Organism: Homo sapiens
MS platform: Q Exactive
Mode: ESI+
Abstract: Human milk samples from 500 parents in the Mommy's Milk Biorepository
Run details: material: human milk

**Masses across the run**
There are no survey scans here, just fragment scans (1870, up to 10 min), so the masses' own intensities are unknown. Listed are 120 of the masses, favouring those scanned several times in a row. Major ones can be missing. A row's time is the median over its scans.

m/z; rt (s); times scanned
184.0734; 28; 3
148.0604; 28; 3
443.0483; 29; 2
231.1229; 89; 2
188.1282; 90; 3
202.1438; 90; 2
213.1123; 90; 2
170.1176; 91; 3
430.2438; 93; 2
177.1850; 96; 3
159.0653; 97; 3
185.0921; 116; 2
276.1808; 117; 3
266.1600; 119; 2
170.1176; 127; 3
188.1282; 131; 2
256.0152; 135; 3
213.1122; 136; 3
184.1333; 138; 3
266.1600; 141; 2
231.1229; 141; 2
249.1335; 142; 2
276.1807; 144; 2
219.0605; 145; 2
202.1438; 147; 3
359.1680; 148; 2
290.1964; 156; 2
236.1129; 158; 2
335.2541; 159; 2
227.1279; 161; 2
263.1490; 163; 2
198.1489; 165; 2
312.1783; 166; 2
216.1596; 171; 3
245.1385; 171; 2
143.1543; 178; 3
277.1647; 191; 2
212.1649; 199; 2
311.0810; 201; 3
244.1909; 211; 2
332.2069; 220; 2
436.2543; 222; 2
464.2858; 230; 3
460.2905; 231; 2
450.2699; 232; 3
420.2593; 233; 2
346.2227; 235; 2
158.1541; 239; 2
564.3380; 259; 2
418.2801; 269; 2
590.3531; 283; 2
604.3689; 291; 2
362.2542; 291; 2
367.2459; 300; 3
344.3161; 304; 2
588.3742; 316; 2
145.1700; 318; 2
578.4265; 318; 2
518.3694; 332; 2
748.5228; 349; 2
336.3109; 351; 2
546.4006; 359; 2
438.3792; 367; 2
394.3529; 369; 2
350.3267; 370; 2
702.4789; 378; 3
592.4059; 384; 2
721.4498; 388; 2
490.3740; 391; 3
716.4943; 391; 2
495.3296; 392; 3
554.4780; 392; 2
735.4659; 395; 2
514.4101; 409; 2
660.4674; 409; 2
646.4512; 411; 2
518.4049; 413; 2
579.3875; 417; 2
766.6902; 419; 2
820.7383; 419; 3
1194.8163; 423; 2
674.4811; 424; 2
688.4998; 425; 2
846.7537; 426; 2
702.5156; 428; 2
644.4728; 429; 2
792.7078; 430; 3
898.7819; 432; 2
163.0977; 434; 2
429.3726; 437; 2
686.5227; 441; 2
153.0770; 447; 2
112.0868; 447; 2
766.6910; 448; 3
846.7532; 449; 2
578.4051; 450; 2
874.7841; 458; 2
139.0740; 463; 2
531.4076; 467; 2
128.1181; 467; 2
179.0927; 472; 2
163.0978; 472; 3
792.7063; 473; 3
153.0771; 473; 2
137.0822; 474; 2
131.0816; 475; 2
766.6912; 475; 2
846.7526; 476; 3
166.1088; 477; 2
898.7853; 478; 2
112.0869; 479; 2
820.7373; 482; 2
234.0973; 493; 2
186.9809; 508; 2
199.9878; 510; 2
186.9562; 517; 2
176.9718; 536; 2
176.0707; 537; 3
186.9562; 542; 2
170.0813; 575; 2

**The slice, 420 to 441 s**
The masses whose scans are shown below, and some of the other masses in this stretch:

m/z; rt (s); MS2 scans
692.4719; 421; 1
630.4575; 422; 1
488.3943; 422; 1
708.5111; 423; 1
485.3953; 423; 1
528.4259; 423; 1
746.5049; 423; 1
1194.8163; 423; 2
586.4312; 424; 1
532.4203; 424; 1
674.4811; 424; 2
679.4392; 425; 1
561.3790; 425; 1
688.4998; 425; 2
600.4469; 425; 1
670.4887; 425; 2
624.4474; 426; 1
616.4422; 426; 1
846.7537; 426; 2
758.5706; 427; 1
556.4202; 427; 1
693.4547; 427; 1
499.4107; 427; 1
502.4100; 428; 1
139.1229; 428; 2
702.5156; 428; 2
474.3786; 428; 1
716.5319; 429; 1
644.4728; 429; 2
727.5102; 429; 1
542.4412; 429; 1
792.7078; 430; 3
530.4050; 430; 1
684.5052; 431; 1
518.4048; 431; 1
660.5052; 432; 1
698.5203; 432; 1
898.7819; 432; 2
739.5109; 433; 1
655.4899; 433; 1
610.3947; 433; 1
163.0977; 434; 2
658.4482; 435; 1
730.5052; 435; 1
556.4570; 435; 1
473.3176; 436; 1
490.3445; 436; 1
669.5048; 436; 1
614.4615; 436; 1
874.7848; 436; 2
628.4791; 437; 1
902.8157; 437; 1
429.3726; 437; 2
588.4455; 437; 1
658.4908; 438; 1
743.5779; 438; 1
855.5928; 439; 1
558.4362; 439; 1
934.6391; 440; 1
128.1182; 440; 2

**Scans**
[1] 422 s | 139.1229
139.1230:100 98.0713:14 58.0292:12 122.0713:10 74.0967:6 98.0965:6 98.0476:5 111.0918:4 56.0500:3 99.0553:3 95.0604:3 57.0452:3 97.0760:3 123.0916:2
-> Tentative composition C8H15N2+. This scan alone may not settle the call.

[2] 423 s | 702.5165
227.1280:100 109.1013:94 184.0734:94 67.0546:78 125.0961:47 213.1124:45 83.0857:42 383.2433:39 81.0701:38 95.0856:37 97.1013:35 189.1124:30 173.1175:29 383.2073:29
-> Low-mass fragments fit 173.1175 C9H17O3+, 125.0961 C8H13O+, 109.1013 C8H13+, 97.1013 C7H13+, 95.0856 C7H11+, 83.0857 C6H11+, 81.0701 C6H9+, 67.0546 C5H7+. No confident formula. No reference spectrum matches.

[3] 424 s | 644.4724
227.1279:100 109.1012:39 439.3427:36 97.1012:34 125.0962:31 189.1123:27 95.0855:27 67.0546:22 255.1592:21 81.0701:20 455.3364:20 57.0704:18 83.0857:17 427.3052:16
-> Tentative composition C35H66NO9+.
Peak assignments:
- 455.3364 C26H47O6+
- 439.3427 C26H47O5+
- 427.3052 C24H43O6+
- 255.1592 C14H23O4+
- 227.1279 C12H19O4+
- 189.1123 C9H17O4+
- 125.0962 C8H13O+
- 109.1012 C8H13+
- 97.1012 C7H13+
- 95.0855 C7H11+
- 83.0857 C6H11+
- 81.0701 C6H9+
- 67.0546 C5H7+
- 57.0704 C4H9+

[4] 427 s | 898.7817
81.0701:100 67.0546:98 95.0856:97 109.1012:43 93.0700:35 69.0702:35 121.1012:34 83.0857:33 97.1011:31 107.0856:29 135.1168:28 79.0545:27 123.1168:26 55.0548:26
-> C57H104NO6+; most likely C57H100O6 as [M+NH4]+. No structure assigned. Estimated probability 0.90. Likely class: Glycerolipids.
Peak assignments:
- 135.1168 C10H15+
- 123.1168 C9H15+
- 121.1012 C9H13+
- 109.1012 C8H13+
- 107.0856 C8H11+
- 97.1011 C7H13+
- 95.0856 C7H11+
- 93.0700 C7H9+
- 83.0857 C6H11+
- 81.0701 C6H9+
- 79.0545 C6H7+
- 69.0702 C5H9+
- 67.0546 C5H7+
- 55.0548 C4H7+

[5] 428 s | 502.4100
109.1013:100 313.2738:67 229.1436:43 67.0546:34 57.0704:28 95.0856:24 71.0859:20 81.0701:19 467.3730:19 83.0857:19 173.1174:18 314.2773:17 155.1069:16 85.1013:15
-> Tentative composition C28H56NO6+.
Peak assignments:
- 467.3730 C28H51O5+
- 313.2738 C19H37O3+
- 229.1436 C12H21O4+
- 173.1174 C9H17O3+
- 155.1069 C9H15O2+
- 109.1013 C8H13+
- 95.0856 C7H11+
- 85.1013 C6H13+
- 83.0857 C6H11+
- 81.0701 C6H9+
- 71.0859 C5H11+
- 67.0546 C5H7+
- 57.0704 C4H9+

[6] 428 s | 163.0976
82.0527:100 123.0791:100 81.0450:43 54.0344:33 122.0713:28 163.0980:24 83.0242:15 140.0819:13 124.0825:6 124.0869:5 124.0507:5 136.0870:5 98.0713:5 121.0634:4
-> The ion is C8H11N4+. Estimated probability 1.00.
Peak assignments:
- 163.0980 precursor
- 136.0870 C7H10N3+
- 124.0869 C6H10N3+
- 123.0791 C6H9N3+•
- 122.0713 C6H8N3+
- 98.0713 C4H8N3+
- 81.0450 C4H5N2+
- 54.0344 C3H4N+

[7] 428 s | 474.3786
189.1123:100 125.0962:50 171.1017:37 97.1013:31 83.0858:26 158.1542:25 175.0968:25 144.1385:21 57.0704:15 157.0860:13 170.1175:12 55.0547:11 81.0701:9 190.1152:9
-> Tentative formulas, best first: C26H52NO6+ 0.86. If C26H52NO6+: peaks explained: 189.1123 C9H17O4+, 175.0968 C8H15O4+, 171.1017 C9H15O3+, 170.1175 C9H16NO2+, 158.1542 C9H20NO+, 157.0860 C8H13O3+, 125.0962 C8H13O+, 97.1013 C7H13+, 83.0858 C6H11+, 81.0701 C6H9+, 57.0704 C4H9+, 55.0547 C4H7+. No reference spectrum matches.

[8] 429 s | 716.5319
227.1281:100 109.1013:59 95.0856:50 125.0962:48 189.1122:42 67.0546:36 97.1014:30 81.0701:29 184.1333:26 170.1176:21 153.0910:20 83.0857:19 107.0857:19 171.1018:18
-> Tentative formulas, best first: C39H74NO10+ 0.59. If C39H74NO10+: assigned ions: 227.1281 C12H19O4+, 189.1122 C9H17O4+, 184.1333 C10H18NO2+, 171.1018 C9H15O3+, 170.1176 C9H16NO2+, 153.0910 C9H13O2+, 125.0962 C8H13O+, 109.1013 C8H13+, 107.0857 C8H11+, 97.1014 C7H13+, 95.0856 C7H11+, 83.0857 C6H11+, 81.0701 C6H9+, 67.0546 C5H7+. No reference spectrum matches.

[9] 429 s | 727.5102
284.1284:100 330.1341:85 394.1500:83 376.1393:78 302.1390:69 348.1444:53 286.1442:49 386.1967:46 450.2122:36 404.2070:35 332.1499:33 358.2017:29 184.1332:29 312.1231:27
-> No confident formula. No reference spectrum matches.

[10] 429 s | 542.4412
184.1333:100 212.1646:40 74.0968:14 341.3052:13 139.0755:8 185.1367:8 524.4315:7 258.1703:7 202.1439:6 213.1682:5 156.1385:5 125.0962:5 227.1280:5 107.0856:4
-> C31H60NO6+; most likely C31H59NO6 as [M+H]+. No structure assigned. Estimated probability 0.95.
Peak assignments:
- 524.4315 C31H58NO5+
- 341.3052 C21H41O3+
- 258.1703 C13H24NO4+
- 227.1280 C12H19O4+
- 212.1646 C12H22NO2+
- 202.1439 C10H20NO3+
- 184.1333 C10H18NO2+
- 156.1385 C9H18NO+
- 139.0755 C8H11O2+
- 125.0962 C8H13O+
- 107.0856 C8H11+
- 74.0968 C4H12N+

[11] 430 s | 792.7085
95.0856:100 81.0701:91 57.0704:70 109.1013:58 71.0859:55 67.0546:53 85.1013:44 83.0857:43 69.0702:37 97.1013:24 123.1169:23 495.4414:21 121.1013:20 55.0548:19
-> Lipid: TG 46:2 (C49H90O6, [M+NH4]+).
Peak assignments:
- 495.4414 C31H59O4+
- 123.1169 C9H15+
- 121.1013 C9H13+
- 109.1013 C8H13+
- 97.1013 C7H13+
- 95.0856 C7H11+
- 85.1013 C6H13+
- 83.0857 C6H11+
- 81.0701 C6H9+
- 71.0859 C5H11+
- 69.0702 C5H9+
- 67.0546 C5H7+
- 57.0704 C4H9+
- 55.0548 C4H7+

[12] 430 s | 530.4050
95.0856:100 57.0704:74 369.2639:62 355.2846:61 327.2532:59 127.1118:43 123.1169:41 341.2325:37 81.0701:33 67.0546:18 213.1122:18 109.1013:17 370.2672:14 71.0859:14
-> Tentative composition C29H56NO7+.
Peak assignments:
- 369.2639 C21H37O5+
- 355.2846 C21H39O4+
- 341.2325 C19H33O5+
- 327.2532 C19H35O4+
- 213.1122 C11H17O4+
- 127.1118 C8H15O+
- 123.1169 C9H15+
- 109.1013 C8H13+
- 95.0856 C7H11+
- 81.0701 C6H9+
- 71.0859 C5H11+
- 67.0546 C5H7+
- 57.0704 C4H9+

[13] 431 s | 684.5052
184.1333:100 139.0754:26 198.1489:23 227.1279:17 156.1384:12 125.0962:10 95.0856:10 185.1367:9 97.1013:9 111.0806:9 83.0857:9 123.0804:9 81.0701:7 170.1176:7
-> Tentative formulas, best first: C38H70NO9+ 0.76. If C38H70NO9+: assigned product ions: 227.1279 C12H19O4+, 198.1489 C11H20NO2+, 184.1333 C10H18NO2+, 170.1176 C9H16NO2+, 156.1384 C9H18NO+, 139.0754 C8H11O2+, 125.0962 C8H13O+, 123.0804 C8H11O+, 111.0806 C7H11O+, 97.1013 C7H13+, 95.0856 C7H11+, 83.0857 C6H11+, 81.0701 C6H9+. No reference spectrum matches.

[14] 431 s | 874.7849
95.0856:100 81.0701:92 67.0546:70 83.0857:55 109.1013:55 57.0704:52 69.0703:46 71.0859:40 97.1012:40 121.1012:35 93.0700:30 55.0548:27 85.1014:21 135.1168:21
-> Tentative composition C55H104NO6+.
Peak assignments:
- 135.1168 C10H15+
- 121.1012 C9H13+
- 109.1013 C8H13+
- 97.1012 C7H13+
- 95.0856 C7H11+
- 93.0700 C7H9+
- 85.1014 C6H13+
- 83.0857 C6H11+
- 81.0701 C6H9+
- 71.0859 C5H11+
- 69.0703 C5H9+
- 67.0546 C5H7+
- 57.0704 C4H9+
- 55.0548 C4H7+

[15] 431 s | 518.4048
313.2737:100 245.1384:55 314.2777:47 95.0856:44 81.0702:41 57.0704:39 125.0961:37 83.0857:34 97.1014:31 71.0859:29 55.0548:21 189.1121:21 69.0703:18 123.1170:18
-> Tentative composition C28H56NO7+. Estimated probability 0.83.
Peak assignments:
- 313.2737 C19H37O3+
- 245.1384 C12H21O5+
- 189.1121 C9H17O4+
- 125.0961 C8H13O+
- 123.1170 C9H15+
- 97.1014 C7H13+
- 95.0856 C7H11+
- 83.0857 C6H11+
- 81.0702 C6H9+
- 71.0859 C5H11+
- 69.0703 C5H9+
- 57.0704 C4H9+
- 55.0548 C4H7+

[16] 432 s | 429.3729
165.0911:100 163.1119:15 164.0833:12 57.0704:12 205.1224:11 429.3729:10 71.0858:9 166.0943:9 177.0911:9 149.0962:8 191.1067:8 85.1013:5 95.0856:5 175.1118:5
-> The ion is C29H49O2+. Estimated probability 0.99. Likely class: Prenol lipids.
Peak assignments:
- 429.3729 precursor
- 205.1224 C13H17O2+
- 191.1067 C12H15O2+
- 177.0911 C11H13O2+
- 175.1118 C12H15O+
- 165.0911 C10H13O2+
- 164.0833 C10H12O2+•
- 163.1119 C11H15O+
- 149.0962 C10H13O+
- 95.0856 C7H11+
- 85.1013 C6H13+
- 71.0858 C5H11+
- 57.0704 C4H9+
Structure candidates, most likely first:
- Cc1c(C)c2c(c(C)c1O)C=CC(C)(CCCC(C)CCCC(C)CCCC(C)C)O2 as [M+H]+, p=12%
- Tocopherylquinone, CC1=C(C)C(=O)C(CCC(C)(O)CCCC(C)CCCC(C)CCCC(C)C)=C(C)C1=O as [M+H-H2O]+, p=9%
- Cc1c(C)c2c(c(C)c1O)CCC(C)(CCCC(C)CCCC(C)CCCC(C)(C)O)O2 as [M+H-H2O]+, p=4%
- 13-hydroxy-alpha-tocopherol, Cc1c(C)c2c(c(C)c1O)CCC(C)(CCCC(C)CCCC(C)CCCC(C)CO)O2 as [M+H-H2O]+, p=3%
- other, p=72%

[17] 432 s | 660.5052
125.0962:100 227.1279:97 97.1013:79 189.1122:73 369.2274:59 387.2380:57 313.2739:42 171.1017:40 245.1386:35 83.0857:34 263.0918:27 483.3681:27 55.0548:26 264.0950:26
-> Tentative composition C36H70NO9+.
Peak assignments:
- 483.3681 C28H51O6+
- 387.2380 C20H35O7+
- 313.2739 C19H37O3+
- 263.0918 C14H15O5+
- 245.1386 C12H21O5+
- 227.1279 C12H19O4+
- 189.1122 C9H17O4+
- 171.1017 C9H15O3+
- 125.0962 C8H13O+
- 97.1013 C7H13+
- 83.0857 C6H11+
- 55.0548 C4H7+

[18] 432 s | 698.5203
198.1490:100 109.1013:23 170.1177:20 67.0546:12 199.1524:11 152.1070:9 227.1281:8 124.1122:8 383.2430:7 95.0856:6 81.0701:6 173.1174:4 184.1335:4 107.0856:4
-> Tentative formulas, best first: C39H72NO9+ 0.88. Top candidate: [M+H]+ of C39H71NO9. If C39H72NO9+: assigned ions: 383.2430 C21H35O6+, 227.1281 C12H19O4+, 198.1490 C11H20NO2+, 184.1335 C10H18NO2+, 173.1174 C9H17O3+, 170.1177 C9H16NO2+, 152.1070 C9H14NO+, 124.1122 C8H14N+, 109.1013 C8H13+, 107.0856 C8H11+, 95.0856 C7H11+, 81.0701 C6H9+, 67.0546 C5H7+. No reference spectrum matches.

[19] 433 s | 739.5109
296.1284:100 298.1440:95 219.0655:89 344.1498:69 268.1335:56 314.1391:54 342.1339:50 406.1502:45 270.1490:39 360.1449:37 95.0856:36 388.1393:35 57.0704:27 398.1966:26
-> Low-mass fragments fit 95.0856 C7H11+, 57.0704 C4H9+. No confident formula. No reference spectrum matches.

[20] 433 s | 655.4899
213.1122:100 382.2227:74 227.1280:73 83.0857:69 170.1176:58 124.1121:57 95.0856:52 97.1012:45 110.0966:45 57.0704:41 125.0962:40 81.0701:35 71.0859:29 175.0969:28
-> Low-mass fragments fit 170.1176 C9H16NO2+, 125.0962 C8H13O+, 124.1121 C8H14N+, 110.0966 C7H12N+, 97.1012 C7H13+, 95.0856 C7H11+, 83.0857 C6H11+, 81.0701 C6H9+, 71.0859 C5H11+, 57.0704 C4H9+. Tentative formulas, best first: C36H67N2O8+ 0.29. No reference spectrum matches.

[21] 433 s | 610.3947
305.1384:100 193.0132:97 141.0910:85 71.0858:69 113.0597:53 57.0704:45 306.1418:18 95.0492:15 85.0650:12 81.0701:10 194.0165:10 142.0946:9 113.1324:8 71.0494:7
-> Tentative formulas, best first: C33H56NO9+ 0.74. If C33H56NO9+: assigned ions: 305.1384 C17H21O5+, 193.0132 C9H5O5+, 141.0910 C8H13O2+, 113.1324 C8H17+, 113.0597 C6H9O2+, 95.0492 C6H7O+, 85.0650 C5H9O+, 81.0701 C6H9+, 71.0858 C5H11+, 71.0494 C4H7O+, 57.0704 C4H9+. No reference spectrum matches.

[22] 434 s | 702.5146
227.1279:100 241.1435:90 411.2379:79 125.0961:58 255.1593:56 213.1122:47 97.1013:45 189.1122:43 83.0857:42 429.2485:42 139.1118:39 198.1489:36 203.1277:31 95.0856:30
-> Tentative formulas, best first: C38H72NO10+ 0.73. If C38H72NO10+: assigned ions: 429.2485 C22H37O8+, 255.1593 C14H23O4+, 241.1435 C13H21O4+, 227.1279 C12H19O4+, 213.1122 C11H17O4+, 203.1277 C10H19O4+, 198.1489 C11H20NO2+, 189.1122 C9H17O4+, 139.1118 C9H15O+, 125.0961 C8H13O+, 97.1013 C7H13+, 95.0856 C7H11+, 83.0857 C6H11+. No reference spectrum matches.

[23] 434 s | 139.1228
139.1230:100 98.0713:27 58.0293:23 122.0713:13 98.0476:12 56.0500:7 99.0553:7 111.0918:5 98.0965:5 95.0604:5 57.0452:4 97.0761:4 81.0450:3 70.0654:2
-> Tentative composition C8H15N2+. This scan alone may not settle the call.

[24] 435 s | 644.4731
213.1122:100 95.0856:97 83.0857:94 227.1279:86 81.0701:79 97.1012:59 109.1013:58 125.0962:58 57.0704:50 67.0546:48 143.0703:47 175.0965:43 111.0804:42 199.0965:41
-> Tentative composition C35H66NO9+.
Peak assignments:
- 227.1279 C12H19O4+
- 213.1122 C11H17O4+
- 199.0965 C10H15O4+
- 175.0965 C8H15O4+
- 143.0703 C7H11O3+
- 125.0962 C8H13O+
- 111.0804 C7H11O+
- 109.1013 C8H13+
- 97.1012 C7H13+
- 95.0856 C7H11+
- 83.0857 C6H11+
- 81.0701 C6H9+
- 67.0546 C5H7+
- 57.0704 C4H9+

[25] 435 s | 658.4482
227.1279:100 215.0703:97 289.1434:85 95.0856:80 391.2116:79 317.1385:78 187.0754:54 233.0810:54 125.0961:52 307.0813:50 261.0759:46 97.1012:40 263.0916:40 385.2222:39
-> Low-mass fragments fit 125.0961 C8H13O+, 97.1012 C7H13+, 95.0856 C7H11+. No confident formula. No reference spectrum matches.

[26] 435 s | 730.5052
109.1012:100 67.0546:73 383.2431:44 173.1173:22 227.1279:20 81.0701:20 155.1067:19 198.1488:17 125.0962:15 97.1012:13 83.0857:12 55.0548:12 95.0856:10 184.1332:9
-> Low-mass fragments fit 173.1173 C9H17O3+, 155.1067 C9H15O2+, 125.0962 C8H13O+, 109.1012 C8H13+, 97.1012 C7H13+, 95.0856 C7H11+, 83.0857 C6H11+, 81.0701 C6H9+, 67.0546 C5H7+, 55.0548 C4H7+. Tentative formulas, best first: C46H68NO6+ 0.46. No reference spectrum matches.

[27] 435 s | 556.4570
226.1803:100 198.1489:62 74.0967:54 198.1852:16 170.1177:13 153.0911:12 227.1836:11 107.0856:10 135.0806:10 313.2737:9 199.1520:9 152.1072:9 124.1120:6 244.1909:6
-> C32H62NO6+; most likely C32H61NO6 as [M+H]+. No structure assigned. Estimated probability 0.96.
Peak assignments:
- 313.2737 C19H37O3+
- 244.1909 C13H26NO3+
- 226.1803 C13H24NO2+
- 198.1852 C12H24NO+
- 198.1489 C11H20NO2+
- 170.1177 C9H16NO2+
- 153.0911 C9H13O2+
- 152.1072 C9H14NO+
- 135.0806 C9H11O+
- 124.1120 C8H14N+
- 107.0856 C8H11+
- 74.0967 C4H12N+

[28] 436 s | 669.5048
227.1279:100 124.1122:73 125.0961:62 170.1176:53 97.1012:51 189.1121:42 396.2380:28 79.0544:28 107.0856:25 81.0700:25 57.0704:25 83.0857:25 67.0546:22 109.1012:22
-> The ion is C37H69N2O8+. This ion alone may not settle the call. Estimated probability 0.91.
Peak assignments:
- 396.2380 C21H34NO6+
- 227.1279 C12H19O4+
- 189.1121 C9H17O4+
- 170.1176 C9H16NO2+
- 125.0961 C8H13O+
- 124.1122 C8H14N+
- 109.1012 C8H13+
- 107.0856 C8H11+
- 97.1012 C7H13+
- 83.0857 C6H11+
- 81.0700 C6H9+
- 79.0544 C6H7+
- 67.0546 C5H7+
- 57.0704 C4H9+

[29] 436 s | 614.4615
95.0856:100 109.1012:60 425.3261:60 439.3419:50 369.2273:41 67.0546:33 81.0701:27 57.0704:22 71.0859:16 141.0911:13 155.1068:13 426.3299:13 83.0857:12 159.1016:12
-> Low-mass fragments fit 159.1016 C8H15O3+, 155.1068 C9H15O2+, 141.0911 C8H13O2+, 109.1012 C8H13+, 95.0856 C7H11+, 83.0857 C6H11+, 81.0701 C6H9+, 71.0859 C5H11+, 67.0546 C5H7+, 57.0704 C4H9+. Tentative formulas, best first: C34H64NO8+ 0.29. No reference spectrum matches.

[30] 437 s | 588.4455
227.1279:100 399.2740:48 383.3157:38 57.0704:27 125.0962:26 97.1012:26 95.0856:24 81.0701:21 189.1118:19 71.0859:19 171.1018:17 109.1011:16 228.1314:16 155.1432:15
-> Tentative composition C32H62NO8+.
Peak assignments:
- 399.2740 C22H39O6+
- 383.3157 C23H43O4+
- 227.1279 C12H19O4+
- 189.1118 C9H17O4+
- 171.1018 C9H15O3+
- 155.1432 C10H19O+
- 125.0962 C8H13O+
- 109.1011 C8H13+
- 97.1012 C7H13+
- 95.0856 C7H11+
- 81.0701 C6H9+
- 71.0859 C5H11+
- 57.0704 C4H9+

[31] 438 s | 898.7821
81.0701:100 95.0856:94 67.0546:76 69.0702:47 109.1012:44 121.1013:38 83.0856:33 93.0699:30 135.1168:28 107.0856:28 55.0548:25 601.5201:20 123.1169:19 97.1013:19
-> Level 3: TG 54:5 | C57H100O6 | [M+NH4]+.
Peak assignments:
- 601.5201 C39H69O4+
- 135.1168 C10H15+
- 123.1169 C9H15+
- 121.1013 C9H13+
- 109.1012 C8H13+
- 107.0856 C8H11+
- 97.1013 C7H13+
- 95.0856 C7H11+
- 93.0699 C7H9+
- 83.0856 C6H11+
- 81.0701 C6H9+
- 69.0702 C5H9+
- 67.0546 C5H7+
- 55.0548 C4H7+

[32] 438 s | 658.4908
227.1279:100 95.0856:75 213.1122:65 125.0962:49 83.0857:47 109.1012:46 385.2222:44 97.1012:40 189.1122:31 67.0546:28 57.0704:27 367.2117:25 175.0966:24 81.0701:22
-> Tentative composition C36H68NO9+.
Peak assignments:
- 385.2222 C20H33O7+
- 227.1279 C12H19O4+
- 213.1122 C11H17O4+
- 189.1122 C9H17O4+
- 175.0966 C8H15O4+
- 125.0962 C8H13O+
- 109.1012 C8H13+
- 97.1012 C7H13+
- 95.0856 C7H11+
- 83.0857 C6H11+
- 81.0701 C6H9+
- 67.0546 C5H7+
- 57.0704 C4H9+

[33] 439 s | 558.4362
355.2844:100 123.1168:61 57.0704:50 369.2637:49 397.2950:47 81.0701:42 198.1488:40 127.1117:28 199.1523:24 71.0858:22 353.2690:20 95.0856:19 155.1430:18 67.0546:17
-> The ion is C31H60NO7+. Estimated probability 1.00. Likely class: Glycerolipids.
Peak assignments:
- 397.2950 C23H41O5+
- 369.2637 C21H37O5+
- 355.2844 C21H39O4+
- 353.2690 C21H37O4+
- 198.1488 C11H20NO2+
- 155.1430 C10H19O+
- 127.1117 C8H15O+
- 123.1168 C9H15+
- 95.0856 C7H11+
- 81.0701 C6H9+
- 71.0858 C5H11+
- 67.0546 C5H7+
- 57.0704 C4H9+

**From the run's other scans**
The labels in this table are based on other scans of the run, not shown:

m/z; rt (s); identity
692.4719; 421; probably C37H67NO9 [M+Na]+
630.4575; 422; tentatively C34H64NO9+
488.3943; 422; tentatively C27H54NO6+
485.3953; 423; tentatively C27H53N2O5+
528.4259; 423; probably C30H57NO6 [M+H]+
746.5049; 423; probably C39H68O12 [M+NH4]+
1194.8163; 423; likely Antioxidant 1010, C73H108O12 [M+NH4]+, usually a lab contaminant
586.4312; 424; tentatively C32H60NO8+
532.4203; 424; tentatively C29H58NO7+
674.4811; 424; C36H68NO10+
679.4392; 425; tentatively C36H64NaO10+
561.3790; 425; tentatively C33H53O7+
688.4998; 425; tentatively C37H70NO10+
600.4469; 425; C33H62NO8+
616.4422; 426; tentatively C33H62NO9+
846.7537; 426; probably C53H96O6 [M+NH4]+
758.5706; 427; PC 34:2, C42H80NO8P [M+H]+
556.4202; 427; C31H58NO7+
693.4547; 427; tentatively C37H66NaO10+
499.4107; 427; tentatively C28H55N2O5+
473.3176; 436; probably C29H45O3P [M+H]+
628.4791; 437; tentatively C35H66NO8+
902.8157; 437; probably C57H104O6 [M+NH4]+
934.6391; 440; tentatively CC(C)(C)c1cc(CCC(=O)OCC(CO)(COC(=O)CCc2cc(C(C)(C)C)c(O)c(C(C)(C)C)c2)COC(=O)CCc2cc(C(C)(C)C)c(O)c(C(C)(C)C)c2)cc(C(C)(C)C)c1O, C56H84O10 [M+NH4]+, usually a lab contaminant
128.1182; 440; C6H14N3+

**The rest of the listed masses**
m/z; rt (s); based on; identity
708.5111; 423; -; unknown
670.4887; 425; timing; probably [M+H]+ of the molecule that gives 692.4719 (C37H67NO9)
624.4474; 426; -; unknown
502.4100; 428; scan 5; tentatively C28H56NO6+
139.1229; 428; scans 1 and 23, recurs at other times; tentatively C8H15N2+ (perhaps background, or a peak's tail)
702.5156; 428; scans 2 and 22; unknown
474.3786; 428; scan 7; unknown
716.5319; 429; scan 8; unknown
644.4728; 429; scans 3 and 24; tentatively C35H66NO9+
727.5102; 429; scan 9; unknown
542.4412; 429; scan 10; probably C31H59NO6 [M+H]+
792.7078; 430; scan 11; TG 46:2, C49H90O6 [M+NH4]+
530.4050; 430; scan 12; tentatively C29H56NO7+
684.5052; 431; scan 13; unknown
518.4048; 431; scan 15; tentatively C28H56NO7+
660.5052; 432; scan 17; tentatively C36H70NO9+
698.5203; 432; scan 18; unknown
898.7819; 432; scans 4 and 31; TG 54:5, C57H100O6 [M+NH4]+
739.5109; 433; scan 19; unknown
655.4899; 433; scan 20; unknown
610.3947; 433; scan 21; unknown
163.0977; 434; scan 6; C8H11N4+
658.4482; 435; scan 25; unknown
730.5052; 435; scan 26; unknown
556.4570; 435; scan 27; probably C32H61NO6 [M+H]+
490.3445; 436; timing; probably [M+NH4]+ of the molecule that gives 473.3176 (C29H45O3P)
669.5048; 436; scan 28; probably C37H69N2O8+
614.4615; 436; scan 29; unknown
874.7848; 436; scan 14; tentatively C55H104NO6+
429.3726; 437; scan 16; C29H49O2+
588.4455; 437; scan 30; tentatively C32H62NO8+
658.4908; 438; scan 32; tentatively C36H68NO9+
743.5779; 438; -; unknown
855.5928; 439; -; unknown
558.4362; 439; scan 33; C31H60NO7+

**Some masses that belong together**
- At 421 s, 2 masses probably come from one molecule, C37H67NO9: 692.4719 [M+Na]+ and 670.4887 [M+H]+.
- At 436 s, 2 masses probably come from one molecule, C29H45O3P: 473.3176 [M+H]+ and 490.3445 [M+NH4]+.